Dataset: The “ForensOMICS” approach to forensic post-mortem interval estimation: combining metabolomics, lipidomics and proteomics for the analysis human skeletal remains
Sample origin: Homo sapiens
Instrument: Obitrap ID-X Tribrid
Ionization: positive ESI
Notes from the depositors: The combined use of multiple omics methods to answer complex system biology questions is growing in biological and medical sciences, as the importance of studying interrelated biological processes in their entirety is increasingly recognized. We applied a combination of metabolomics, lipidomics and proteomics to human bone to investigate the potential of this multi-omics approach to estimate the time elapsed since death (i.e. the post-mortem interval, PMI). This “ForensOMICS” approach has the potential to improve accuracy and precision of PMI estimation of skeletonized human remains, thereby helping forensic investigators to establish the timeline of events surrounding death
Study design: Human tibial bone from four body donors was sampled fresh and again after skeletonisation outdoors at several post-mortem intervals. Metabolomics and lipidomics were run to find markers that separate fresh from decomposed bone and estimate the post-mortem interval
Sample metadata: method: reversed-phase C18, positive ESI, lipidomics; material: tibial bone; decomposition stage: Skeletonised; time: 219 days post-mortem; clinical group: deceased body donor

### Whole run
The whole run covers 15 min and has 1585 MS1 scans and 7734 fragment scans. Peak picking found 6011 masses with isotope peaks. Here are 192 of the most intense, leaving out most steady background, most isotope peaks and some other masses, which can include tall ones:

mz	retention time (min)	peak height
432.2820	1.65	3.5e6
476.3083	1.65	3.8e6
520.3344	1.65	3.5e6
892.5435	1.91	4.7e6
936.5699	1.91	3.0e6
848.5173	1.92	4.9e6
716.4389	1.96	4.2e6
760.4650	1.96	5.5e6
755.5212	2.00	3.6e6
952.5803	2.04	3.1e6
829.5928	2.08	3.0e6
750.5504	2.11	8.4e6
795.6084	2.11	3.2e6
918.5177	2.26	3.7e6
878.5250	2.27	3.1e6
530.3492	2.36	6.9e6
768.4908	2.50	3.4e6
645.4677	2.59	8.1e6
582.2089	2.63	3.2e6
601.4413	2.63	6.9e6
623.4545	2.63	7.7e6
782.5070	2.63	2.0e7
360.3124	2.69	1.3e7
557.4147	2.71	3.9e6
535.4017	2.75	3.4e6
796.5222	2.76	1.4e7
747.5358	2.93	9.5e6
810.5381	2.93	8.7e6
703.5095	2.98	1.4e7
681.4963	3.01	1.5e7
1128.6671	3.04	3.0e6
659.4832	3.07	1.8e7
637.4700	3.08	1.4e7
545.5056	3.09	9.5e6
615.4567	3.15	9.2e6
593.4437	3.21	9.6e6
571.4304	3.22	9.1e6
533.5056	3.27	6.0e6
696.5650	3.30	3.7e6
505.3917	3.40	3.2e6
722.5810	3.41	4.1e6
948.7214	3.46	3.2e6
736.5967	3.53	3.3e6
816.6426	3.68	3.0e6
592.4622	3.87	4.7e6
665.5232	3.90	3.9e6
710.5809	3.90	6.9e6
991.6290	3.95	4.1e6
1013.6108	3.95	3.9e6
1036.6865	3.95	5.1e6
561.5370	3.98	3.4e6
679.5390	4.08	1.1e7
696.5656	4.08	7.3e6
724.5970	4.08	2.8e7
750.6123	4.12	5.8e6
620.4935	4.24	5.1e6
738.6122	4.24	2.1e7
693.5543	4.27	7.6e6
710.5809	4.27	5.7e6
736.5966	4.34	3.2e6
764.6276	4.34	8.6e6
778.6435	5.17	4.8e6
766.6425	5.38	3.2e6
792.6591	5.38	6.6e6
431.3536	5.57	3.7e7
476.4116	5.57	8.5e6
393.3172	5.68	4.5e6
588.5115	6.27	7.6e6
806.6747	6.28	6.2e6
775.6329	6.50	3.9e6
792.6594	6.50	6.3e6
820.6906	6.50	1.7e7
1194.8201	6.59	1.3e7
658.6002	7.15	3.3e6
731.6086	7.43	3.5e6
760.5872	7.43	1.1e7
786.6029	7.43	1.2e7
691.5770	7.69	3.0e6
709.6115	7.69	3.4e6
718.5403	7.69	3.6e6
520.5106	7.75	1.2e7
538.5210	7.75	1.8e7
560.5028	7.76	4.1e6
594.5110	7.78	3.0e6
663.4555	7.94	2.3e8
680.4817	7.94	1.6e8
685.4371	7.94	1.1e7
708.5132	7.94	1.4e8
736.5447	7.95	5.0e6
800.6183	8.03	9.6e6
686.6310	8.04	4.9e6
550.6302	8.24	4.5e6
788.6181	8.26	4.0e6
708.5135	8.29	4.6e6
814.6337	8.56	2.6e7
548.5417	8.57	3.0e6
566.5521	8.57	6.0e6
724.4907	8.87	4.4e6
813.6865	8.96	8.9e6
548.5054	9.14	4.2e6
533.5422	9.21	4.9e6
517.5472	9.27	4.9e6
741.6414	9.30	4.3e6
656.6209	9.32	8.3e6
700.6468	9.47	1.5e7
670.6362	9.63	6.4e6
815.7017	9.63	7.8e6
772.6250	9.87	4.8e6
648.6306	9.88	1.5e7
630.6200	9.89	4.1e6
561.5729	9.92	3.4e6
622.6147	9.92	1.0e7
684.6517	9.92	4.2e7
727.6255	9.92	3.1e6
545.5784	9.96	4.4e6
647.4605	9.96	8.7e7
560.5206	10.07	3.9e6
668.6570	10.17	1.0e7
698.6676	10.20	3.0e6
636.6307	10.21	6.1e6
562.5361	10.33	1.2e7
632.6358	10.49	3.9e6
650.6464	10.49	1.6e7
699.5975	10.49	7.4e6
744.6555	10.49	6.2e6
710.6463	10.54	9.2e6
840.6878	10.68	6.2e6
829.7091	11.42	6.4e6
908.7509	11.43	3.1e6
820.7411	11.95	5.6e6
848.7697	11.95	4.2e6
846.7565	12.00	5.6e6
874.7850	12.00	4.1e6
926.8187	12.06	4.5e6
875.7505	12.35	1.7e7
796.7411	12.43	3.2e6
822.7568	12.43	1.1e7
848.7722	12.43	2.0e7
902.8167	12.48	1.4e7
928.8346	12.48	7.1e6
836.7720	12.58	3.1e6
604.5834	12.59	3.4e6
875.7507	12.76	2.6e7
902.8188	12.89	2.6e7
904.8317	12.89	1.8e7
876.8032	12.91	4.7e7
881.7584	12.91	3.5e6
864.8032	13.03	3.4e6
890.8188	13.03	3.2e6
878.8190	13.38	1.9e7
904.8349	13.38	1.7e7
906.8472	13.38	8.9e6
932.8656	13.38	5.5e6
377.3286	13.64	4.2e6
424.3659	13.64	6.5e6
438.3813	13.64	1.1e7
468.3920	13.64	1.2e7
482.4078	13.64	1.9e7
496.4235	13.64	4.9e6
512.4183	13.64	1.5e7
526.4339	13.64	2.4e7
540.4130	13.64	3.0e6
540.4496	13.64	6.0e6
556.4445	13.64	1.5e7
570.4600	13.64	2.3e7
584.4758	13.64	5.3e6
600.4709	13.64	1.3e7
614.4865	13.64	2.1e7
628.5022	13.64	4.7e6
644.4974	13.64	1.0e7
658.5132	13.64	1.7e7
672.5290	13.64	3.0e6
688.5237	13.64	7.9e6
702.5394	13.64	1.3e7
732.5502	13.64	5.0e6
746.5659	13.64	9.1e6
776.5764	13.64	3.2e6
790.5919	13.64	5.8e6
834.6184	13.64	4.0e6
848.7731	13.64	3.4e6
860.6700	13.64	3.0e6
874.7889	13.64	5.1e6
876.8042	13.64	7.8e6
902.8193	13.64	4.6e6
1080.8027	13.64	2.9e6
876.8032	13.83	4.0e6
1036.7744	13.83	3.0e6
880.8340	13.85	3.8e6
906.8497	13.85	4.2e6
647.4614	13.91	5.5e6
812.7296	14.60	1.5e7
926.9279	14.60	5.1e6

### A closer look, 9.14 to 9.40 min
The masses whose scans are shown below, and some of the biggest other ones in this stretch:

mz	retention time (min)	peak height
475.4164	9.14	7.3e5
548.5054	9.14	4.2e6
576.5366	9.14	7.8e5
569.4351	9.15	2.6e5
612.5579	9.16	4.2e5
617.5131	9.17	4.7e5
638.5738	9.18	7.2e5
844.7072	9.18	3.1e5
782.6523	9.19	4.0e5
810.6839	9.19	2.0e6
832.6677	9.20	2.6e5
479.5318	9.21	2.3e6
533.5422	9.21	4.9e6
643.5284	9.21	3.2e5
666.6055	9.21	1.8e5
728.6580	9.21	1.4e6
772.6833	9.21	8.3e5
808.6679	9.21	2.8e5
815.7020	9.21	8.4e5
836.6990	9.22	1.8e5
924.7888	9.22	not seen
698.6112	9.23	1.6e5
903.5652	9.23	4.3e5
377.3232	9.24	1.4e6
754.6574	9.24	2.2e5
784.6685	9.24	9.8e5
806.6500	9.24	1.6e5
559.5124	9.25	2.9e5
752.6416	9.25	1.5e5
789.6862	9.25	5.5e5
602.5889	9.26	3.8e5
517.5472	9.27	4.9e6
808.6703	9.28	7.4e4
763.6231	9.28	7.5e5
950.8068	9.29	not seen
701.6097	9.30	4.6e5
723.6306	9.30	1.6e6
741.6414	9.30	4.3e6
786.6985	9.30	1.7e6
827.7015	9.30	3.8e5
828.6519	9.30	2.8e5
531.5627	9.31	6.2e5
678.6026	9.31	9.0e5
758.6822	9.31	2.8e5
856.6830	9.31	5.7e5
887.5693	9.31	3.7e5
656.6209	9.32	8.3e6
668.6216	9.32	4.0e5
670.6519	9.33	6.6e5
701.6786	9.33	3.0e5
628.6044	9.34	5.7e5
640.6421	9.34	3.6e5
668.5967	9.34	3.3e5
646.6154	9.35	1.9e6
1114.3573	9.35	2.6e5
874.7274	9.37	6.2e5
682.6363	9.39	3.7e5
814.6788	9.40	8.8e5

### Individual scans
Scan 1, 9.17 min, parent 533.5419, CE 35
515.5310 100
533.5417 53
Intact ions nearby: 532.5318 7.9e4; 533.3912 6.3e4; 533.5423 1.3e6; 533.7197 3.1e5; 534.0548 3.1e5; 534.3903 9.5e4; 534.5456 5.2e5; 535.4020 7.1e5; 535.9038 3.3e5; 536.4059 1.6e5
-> Ion formula C35H69N2O+; adduct and structure open. Estimated probability 0.99.
Peak formulas, by exact mass:
- m/z 515.5310 C35H67N2+
- m/z 533.5417 C35H69N2O+ (precursor)

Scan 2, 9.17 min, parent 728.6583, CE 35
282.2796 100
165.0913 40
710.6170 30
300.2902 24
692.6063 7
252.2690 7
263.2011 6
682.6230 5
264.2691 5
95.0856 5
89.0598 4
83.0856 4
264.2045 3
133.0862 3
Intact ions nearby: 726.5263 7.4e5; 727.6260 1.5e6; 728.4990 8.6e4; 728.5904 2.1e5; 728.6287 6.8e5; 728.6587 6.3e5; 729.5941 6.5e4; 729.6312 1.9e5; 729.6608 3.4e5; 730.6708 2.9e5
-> Ranked ion formulas (unconfirmed): C47H86NO4+ 0.28. Fragments with one fitting formula: 165.0913 C10H13O2+. The spectrum may be mixed.

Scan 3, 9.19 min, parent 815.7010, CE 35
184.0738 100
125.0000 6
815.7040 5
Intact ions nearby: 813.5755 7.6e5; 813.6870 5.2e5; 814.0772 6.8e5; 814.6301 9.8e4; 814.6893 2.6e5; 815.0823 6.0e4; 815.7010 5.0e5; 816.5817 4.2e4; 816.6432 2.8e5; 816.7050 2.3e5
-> Fragments are those of a sphingomyelin. Mass fits SM 42:1;O2, C47H95N2O6P, as [M+H]+.
Peak formulas, by exact mass:
- m/z 125.0000 C2H6O4P+
- m/z 184.0738 C5H15NO4P+
- m/z 815.7040 C47H96N2O6P+ (precursor)

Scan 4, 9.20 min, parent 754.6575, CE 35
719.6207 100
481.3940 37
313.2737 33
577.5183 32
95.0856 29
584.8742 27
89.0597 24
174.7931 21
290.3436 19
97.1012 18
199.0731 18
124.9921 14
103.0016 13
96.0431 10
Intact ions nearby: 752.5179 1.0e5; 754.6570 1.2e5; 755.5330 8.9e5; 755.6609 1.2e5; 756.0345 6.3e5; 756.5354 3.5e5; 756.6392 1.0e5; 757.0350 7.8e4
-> Tentative composition C45H88NO7+. Estimated probability 0.66.
Peak formulas, by exact mass:
- m/z 95.0856 C7H11+
- m/z 97.1012 C7H13+
- m/z 313.2737 C19H37O3+
- m/z 577.5183 C37H69O4+
- m/z 719.6207 C45H83O6+

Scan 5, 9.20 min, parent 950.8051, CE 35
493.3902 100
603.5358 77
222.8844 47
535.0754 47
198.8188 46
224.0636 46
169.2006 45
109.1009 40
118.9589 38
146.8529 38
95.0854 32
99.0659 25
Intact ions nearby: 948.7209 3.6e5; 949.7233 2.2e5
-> Tentative composition C57H108NO9+.

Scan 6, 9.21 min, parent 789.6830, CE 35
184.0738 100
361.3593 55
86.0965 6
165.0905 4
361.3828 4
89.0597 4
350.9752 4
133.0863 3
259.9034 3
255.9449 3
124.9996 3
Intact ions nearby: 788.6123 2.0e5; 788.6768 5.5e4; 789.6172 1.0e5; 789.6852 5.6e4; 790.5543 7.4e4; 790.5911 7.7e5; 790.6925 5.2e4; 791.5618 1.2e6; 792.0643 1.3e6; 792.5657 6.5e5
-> Probably SM 40:0;O2, C45H93N2O6P, as [M+H]+. Estimated probability 0.85. The spectrum may be mixed.
Peak formulas, by exact mass:
- m/z 86.0965 C5H12N+
- m/z 165.0905 C10H13O2+
- m/z 184.0738 C5H15NO4P+

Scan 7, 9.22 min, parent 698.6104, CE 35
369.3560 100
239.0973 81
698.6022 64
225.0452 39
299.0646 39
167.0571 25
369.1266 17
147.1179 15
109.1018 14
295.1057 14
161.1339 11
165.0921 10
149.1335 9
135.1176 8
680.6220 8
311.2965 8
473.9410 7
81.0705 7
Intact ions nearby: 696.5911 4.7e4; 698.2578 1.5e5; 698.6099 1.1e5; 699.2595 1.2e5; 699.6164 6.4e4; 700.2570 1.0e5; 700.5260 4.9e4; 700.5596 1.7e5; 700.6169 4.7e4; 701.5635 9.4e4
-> Fragments with one fitting formula: 109.1018 C8H13+, 81.0705 C6H9+. The spectrum may be mixed.

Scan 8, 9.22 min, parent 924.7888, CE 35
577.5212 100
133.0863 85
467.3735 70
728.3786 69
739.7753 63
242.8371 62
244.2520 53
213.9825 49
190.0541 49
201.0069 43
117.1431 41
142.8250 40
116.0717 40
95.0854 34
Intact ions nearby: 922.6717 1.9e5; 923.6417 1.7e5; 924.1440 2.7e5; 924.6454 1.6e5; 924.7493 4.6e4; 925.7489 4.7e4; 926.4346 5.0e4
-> Tentative composition C55H106NO9+. This scan alone may not settle the call.

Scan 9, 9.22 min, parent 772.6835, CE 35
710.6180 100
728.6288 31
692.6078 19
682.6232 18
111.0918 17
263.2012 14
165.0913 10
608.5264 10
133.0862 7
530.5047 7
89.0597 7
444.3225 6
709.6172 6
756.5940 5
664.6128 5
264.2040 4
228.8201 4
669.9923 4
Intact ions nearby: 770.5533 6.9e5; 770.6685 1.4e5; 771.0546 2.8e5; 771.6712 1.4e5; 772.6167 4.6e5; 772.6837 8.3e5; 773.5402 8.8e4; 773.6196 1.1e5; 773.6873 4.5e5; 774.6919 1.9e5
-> Tentative composition C49H90NO5+. This scan alone may not settle the call.

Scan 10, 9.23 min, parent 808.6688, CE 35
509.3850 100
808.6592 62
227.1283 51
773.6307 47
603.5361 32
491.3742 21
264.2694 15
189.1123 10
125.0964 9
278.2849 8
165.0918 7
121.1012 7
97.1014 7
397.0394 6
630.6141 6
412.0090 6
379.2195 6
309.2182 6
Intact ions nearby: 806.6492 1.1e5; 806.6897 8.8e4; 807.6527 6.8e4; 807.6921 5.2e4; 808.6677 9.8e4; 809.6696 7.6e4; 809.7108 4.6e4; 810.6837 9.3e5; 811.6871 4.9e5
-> Losses from the precursor: H2O + NH3 to 773.6307. Fragments with one fitting formula: 125.0964 C8H13O+, 121.1012 C9H13+, 97.1014 C7H13+.

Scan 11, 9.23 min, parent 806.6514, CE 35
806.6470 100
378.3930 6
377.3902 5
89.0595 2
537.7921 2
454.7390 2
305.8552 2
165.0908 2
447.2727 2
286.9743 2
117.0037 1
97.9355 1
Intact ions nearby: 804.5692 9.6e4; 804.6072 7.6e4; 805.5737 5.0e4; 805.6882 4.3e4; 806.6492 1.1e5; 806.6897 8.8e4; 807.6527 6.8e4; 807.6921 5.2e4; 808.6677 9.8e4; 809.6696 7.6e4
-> Ion formula C46H89NNaO8+; adduct and structure open. This ion alone may not settle the call.

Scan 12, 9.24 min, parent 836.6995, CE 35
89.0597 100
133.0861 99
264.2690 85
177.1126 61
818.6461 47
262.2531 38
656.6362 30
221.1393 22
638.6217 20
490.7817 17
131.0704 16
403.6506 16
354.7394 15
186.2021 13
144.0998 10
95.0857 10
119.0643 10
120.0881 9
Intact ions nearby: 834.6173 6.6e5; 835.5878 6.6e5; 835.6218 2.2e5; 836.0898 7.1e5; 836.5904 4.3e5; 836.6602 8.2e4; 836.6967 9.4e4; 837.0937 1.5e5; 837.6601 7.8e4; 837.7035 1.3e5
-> Fragments with one fitting formula: 131.0704 C6H11O3+, 95.0857 C7H11+, 89.0597 C4H9O2+. Often a marker: 89.0597 (polyethylene glycol unit); isomers are possible. The spectrum may be mixed.

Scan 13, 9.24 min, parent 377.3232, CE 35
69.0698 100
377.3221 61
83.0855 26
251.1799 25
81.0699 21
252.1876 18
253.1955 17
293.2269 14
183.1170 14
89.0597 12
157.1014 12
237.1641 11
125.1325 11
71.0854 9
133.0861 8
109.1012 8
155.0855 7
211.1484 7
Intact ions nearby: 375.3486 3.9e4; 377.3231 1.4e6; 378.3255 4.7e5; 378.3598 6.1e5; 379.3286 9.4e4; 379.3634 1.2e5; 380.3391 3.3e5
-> Ion C28H41+, likely [M+H-2H2O]+ of C28H44O2; structure open. Estimated probability 0.81. Class: Steroids and steroid derivatives.
Candidates for C28H44O2 [M+H-2H2O]+, with the chance of each:
- 0.20 5,6-Epoxyergosterol, CC(C)C(C)C=CC(C)C1CCC2C3=CC4OC45CC(O)CCC5(C)C3CCC21C
- 0.04 CC(C)C(C)C=CC(C)C1CCC2C3=CCC4(O)CC(O)CCC4(C)C3=CCC21C (in silico)
- 0.04 CC(C)C(C)C=CC(C)C1CCC2C3=CC(O)C4=CC(O)CCC4(C)C3CCC21C (in silico)
- 0.72 not listed
Peak formulas, by exact mass:
- m/z 69.0698 C5H9+
- m/z 71.0854 C5H11+
- m/z 81.0699 C6H9+
- m/z 83.0855 C6H11+
- m/z 109.1012 C8H13+
- m/z 125.1325 C9H17+
- m/z 155.0855 C12H11+
- m/z 157.1014 C12H13+
- m/z 183.1170 C14H15+
- m/z 211.1484 C16H19+
- m/z 237.1641 C18H21+
- m/z 251.1799 C19H23+
- m/z 252.1876 C19H24+•
- m/z 253.1955 C19H25+
- m/z 293.2269 C22H29+
- m/z 377.3221 C28H41+ (precursor)

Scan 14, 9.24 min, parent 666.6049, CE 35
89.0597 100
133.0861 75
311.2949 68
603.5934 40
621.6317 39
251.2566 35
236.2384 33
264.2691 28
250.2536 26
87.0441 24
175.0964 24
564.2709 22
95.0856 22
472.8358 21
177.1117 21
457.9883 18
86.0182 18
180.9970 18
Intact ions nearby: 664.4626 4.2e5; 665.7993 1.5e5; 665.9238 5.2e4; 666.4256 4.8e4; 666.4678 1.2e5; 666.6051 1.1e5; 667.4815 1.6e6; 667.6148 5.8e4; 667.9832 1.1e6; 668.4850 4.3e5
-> Tentative composition C41H80NO5+. Estimated probability 0.72. The spectrum may be mixed.
Peak formulas, by exact mass:
- m/z 87.0441 C4H7O2+
- m/z 95.0856 C7H11+
- m/z 175.0964 C8H15O4+
- m/z 236.2384 C16H30N+
- m/z 250.2536 C17H32N+
- m/z 264.2691 C18H34N+
- m/z 311.2949 C20H39O2+

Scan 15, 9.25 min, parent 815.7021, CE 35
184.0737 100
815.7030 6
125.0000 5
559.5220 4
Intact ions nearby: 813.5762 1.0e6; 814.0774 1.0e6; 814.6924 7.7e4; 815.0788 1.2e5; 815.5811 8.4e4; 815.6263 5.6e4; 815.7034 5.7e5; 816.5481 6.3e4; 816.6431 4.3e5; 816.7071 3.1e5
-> [M+H]+ of SM 42:1;O2, C47H95N2O6P. Estimated probability 0.96.
Peak formulas, by exact mass:
- m/z 125.0000 C2H6O4P+
- m/z 184.0737 C5H15NO4P+
- m/z 559.5220 C34H72O3P+
- m/z 815.7030 C47H96N2O6P+ (precursor)

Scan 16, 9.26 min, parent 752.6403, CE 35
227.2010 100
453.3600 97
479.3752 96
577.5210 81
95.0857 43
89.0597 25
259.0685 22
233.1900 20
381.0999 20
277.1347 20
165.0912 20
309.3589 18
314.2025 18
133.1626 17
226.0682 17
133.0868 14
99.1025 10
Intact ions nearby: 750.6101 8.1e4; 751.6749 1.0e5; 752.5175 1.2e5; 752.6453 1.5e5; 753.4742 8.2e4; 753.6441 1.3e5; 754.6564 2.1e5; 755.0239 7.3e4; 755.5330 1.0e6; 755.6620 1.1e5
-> Tentative composition C45H86NO7+.
Peak formulas, by exact mass:
- m/z 95.0857 C7H11+
- m/z 165.0912 C10H13O2+
- m/z 227.2010 C14H27O2+
- m/z 233.1900 C16H25O+
- m/z 314.2025 C24H26+•
- m/z 479.3752 C29H51O5+
- m/z 577.5210 C37H69O4+

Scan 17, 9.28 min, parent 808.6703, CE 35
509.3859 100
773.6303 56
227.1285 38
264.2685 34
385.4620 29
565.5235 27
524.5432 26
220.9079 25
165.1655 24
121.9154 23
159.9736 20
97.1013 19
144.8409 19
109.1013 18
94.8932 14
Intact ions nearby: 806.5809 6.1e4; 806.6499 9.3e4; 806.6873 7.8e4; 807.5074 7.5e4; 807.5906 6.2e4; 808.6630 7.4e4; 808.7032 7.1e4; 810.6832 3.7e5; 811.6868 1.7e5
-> [M+H]+ of HexCer 18:1;O2/24:2, C48H89NO8 (rule-based lipid annotation).
Peak formulas, by exact mass:
- m/z 97.1013 C7H13+
- m/z 109.1013 C8H13+
- m/z 227.1285 C12H19O4+
- m/z 264.2685 C18H34N+
- m/z 509.3859 C30H53O6+
- m/z 773.6303 C48H85O7+

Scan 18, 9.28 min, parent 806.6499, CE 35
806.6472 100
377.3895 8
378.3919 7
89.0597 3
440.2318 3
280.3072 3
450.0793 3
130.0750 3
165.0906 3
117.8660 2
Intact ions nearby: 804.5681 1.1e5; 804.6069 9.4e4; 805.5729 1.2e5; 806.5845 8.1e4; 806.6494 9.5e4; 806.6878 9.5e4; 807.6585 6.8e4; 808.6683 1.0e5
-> Ion formula C46H89NNaO8+; adduct and structure open. This ion alone may not settle the call. The spectrum may be mixed.

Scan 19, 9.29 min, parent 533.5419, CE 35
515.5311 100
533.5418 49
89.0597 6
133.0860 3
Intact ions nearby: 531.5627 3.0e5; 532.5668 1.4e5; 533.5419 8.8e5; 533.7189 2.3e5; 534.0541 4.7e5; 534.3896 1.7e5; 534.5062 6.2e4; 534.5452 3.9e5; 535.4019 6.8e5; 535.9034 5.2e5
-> Ion formula C35H69N2O+; adduct and structure open. Estimated probability 0.99. Class: Fatty Acyls.
Peak formulas, by exact mass:
- m/z 515.5311 C35H67N2+
- m/z 533.5418 C35H69N2O+ (precursor)

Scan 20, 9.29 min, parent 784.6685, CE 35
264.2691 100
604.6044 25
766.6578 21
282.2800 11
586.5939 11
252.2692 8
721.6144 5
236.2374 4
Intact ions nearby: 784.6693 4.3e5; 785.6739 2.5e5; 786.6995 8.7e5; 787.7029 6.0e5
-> hexosylceramide; HexCer 18:1;O2/22:0; C46H89NO8; [M+H]+.
Peak formulas, by exact mass:
- m/z 236.2374 C16H30N+
- m/z 252.2692 C17H34N+
- m/z 264.2691 C18H34N+
- m/z 282.2800 C18H36NO+
- m/z 586.5939 C40H76NO+
- m/z 604.6044 C40H78NO2+
- m/z 766.6578 C46H88NO7+

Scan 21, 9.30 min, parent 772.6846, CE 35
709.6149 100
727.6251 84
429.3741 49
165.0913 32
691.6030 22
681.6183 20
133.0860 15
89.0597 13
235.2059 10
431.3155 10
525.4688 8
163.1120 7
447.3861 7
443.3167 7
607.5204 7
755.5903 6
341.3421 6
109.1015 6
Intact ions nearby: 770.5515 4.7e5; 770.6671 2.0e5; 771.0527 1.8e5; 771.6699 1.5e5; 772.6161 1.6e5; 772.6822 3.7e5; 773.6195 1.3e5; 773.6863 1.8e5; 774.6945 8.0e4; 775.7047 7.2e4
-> Ion C49H90NO5+, likely [M+NH4]+ of C49H86O5; structure open. Estimated probability 0.79.
Peak formulas, by exact mass:
- m/z 109.1015 C8H13+
- m/z 163.1120 C11H15O+
- m/z 165.0913 C10H13O2+
- m/z 235.2059 C16H27O+
- m/z 341.3421 C22H45O2+
- m/z 429.3741 C29H49O2+
- m/z 431.3155 C27H43O4+
- m/z 525.4688 C36H61O2+
- m/z 681.6183 C46H81O3+
- m/z 691.6030 C47H79O3+
- m/z 709.6149 C47H81O4+
- m/z 727.6251 C47H83O5+

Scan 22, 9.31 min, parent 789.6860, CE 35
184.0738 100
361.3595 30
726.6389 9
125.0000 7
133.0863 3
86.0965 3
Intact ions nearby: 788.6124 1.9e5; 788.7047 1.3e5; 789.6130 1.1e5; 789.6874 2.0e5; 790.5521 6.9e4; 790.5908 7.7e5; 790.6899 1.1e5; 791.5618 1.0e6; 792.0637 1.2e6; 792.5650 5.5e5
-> Level 3: SM 40:0;O2 | C45H93N2O6P | [M+H]+. Only the total of carbons and double bonds is known.
Peak formulas, by exact mass:
- m/z 125.0000 C2H6O4P+
- m/z 184.0738 C5H15NO4P+

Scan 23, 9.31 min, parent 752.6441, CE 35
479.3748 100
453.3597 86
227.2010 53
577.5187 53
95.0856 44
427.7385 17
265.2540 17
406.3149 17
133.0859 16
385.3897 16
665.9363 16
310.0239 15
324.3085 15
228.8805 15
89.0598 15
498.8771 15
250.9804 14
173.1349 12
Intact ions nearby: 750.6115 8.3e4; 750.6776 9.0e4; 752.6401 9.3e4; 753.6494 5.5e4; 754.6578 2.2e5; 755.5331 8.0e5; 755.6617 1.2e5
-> Tentative composition C45H86NO7+.
Peak formulas, by exact mass:
- m/z 95.0856 C7H11+
- m/z 227.2010 C14H27O2+
- m/z 479.3748 C29H51O5+
- m/z 577.5187 C37H69O4+

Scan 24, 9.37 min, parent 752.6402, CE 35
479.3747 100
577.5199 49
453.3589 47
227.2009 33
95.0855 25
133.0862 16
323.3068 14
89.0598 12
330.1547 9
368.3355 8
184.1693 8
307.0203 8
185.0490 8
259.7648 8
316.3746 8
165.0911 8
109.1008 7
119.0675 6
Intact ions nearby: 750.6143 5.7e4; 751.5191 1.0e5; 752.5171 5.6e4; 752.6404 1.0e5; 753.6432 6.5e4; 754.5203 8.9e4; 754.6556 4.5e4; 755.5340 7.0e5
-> Tentative composition C45H86NO7+.
Peak formulas, by exact mass:
- m/z 95.0855 C7H11+
- m/z 109.1008 C8H13+
- m/z 165.0911 C10H13O2+
- m/z 184.1693 C11H22NO+
- m/z 227.2009 C14H27O2+
- m/z 330.1547 C15H24NO7+
- m/z 453.3589 C27H49O5+
- m/z 479.3747 C29H51O5+
- m/z 577.5199 C37H69O4+

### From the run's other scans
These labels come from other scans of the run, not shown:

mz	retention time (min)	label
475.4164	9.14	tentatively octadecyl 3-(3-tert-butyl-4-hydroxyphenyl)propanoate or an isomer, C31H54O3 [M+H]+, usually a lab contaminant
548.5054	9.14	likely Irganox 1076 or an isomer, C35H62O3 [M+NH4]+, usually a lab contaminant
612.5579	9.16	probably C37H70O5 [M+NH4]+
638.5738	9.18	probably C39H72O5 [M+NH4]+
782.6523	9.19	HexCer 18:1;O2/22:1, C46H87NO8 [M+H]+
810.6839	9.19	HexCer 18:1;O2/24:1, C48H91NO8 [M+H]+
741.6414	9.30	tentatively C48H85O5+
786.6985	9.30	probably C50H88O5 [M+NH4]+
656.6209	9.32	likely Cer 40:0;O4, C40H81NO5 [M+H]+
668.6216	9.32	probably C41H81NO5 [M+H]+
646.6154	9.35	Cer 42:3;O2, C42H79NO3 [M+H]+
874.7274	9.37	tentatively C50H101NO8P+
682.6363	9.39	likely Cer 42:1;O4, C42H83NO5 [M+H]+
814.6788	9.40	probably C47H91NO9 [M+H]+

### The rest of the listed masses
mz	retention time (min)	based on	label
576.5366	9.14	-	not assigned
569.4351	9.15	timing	probably [M+K]+ of the molecule that gives 548.5054 (likely Irganox 1076 or an isomer), usually a lab contaminant
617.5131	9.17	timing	probably [M+Na]+ of the molecule that gives 612.5579 (C37H70O5)
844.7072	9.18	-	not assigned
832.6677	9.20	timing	probably [M+Na]+ of the molecule that gives 810.6839 (HexCer 18:1;O2/24:1)
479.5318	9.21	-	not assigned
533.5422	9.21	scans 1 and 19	C35H69N2O+
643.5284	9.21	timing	probably [M+Na]+ of the molecule that gives 638.5738 (C39H72O5)
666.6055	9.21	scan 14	tentatively C41H80NO5+ (the spectrum may be mixed)
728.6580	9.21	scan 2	not assigned
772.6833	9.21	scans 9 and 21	probably C49H86O5 [M+NH4]+
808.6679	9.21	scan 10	not assigned
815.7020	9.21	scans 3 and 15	SM 42:1;O2, C47H95N2O6P [M+H]+
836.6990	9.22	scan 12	not assigned
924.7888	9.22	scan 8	tentatively C55H106NO9+ (not in the survey scan, so doubtful)
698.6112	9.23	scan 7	not assigned
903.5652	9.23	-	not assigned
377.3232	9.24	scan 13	probably C28H44O2 [M+H-2H2O]+
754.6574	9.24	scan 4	tentatively C45H88NO7+
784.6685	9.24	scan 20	HexCer 18:1;O2/22:0, C46H89NO8 [M+H]+
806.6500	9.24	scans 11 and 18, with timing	probably [M+Na]+ of the molecule that gives 784.6685 (HexCer 18:1;O2/22:0)
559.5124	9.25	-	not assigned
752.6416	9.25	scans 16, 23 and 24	tentatively C45H86NO7+
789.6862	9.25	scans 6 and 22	likely SM 40:0;O2, C45H93N2O6P [M+H]+ (the spectrum may be mixed)
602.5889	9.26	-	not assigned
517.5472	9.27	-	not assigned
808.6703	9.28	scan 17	HexCer 18:1;O2/24:2, C48H89NO8 [M+H]+
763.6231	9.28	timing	probably [M+Na]+ of the molecule that gives 741.6414 (tentatively C48H84O5)
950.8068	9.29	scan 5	tentatively C57H108NO9+ (not in the survey scan, so doubtful)
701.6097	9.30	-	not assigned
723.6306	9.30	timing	probably [M+H-H2O]+ of the molecule that gives 741.6414 (tentatively C48H84O5)
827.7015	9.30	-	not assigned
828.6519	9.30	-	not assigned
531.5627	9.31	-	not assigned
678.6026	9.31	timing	probably [M+Na]+ of the molecule that gives 656.6209 (likely Cer 40:0;O4)
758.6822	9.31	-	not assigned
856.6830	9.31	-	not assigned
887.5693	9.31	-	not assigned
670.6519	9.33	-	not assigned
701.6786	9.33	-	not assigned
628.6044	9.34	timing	probably [M+H-H2O]+ of the molecule that gives 646.6154 (Cer 42:3;O2)
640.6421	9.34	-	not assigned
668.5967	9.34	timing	probably [M+Na]+ of the molecule that gives 646.6154 (Cer 42:3;O2)
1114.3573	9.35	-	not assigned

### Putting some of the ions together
- At 9.14 min, 2 masses probably come from one molecule, likely Irganox 1076 or an isomer (C35H62O3), usually a lab contaminant: 548.5054 [M+NH4]+ and 569.4351 [M+K]+.
- At 9.16 min, 2 masses probably come from one molecule, C37H70O5: 612.5579 [M+NH4]+ and 617.5131 [M+Na]+.
- At 9.18 min, 2 masses probably come from one molecule, C39H72O5: 638.5738 [M+NH4]+ and 643.5284 [M+Na]+.
- At 9.19 min, 2 masses probably come from one molecule, HexCer 18:1;O2/24:1 (C48H91NO8): 810.6839 [M+H]+ and 832.6677 [M+Na]+.
- At 9.24 min, 2 masses probably come from one molecule, HexCer 18:1;O2/22:0 (C46H89NO8): 784.6685 [M+H]+ and 806.6500 [M+Na]+.
- At 9.30 min, 3 masses probably come from one molecule, C48H84O5: 741.6414 [M+H]+, 763.6231 [M+Na]+ and 723.6306 [M+H-H2O]+.
- At 9.32 min, 2 masses probably come from one molecule, likely Cer 40:0;O4 (C40H81NO5): 656.6209 [M+H]+ and 678.6026 [M+Na]+.
- At 9.35 min, 3 masses probably come from one molecule, Cer 42:3;O2 (C42H79NO3): 646.6154 [M+H]+, 668.5967 [M+Na]+ and 628.6044 [M+H-H2O]+.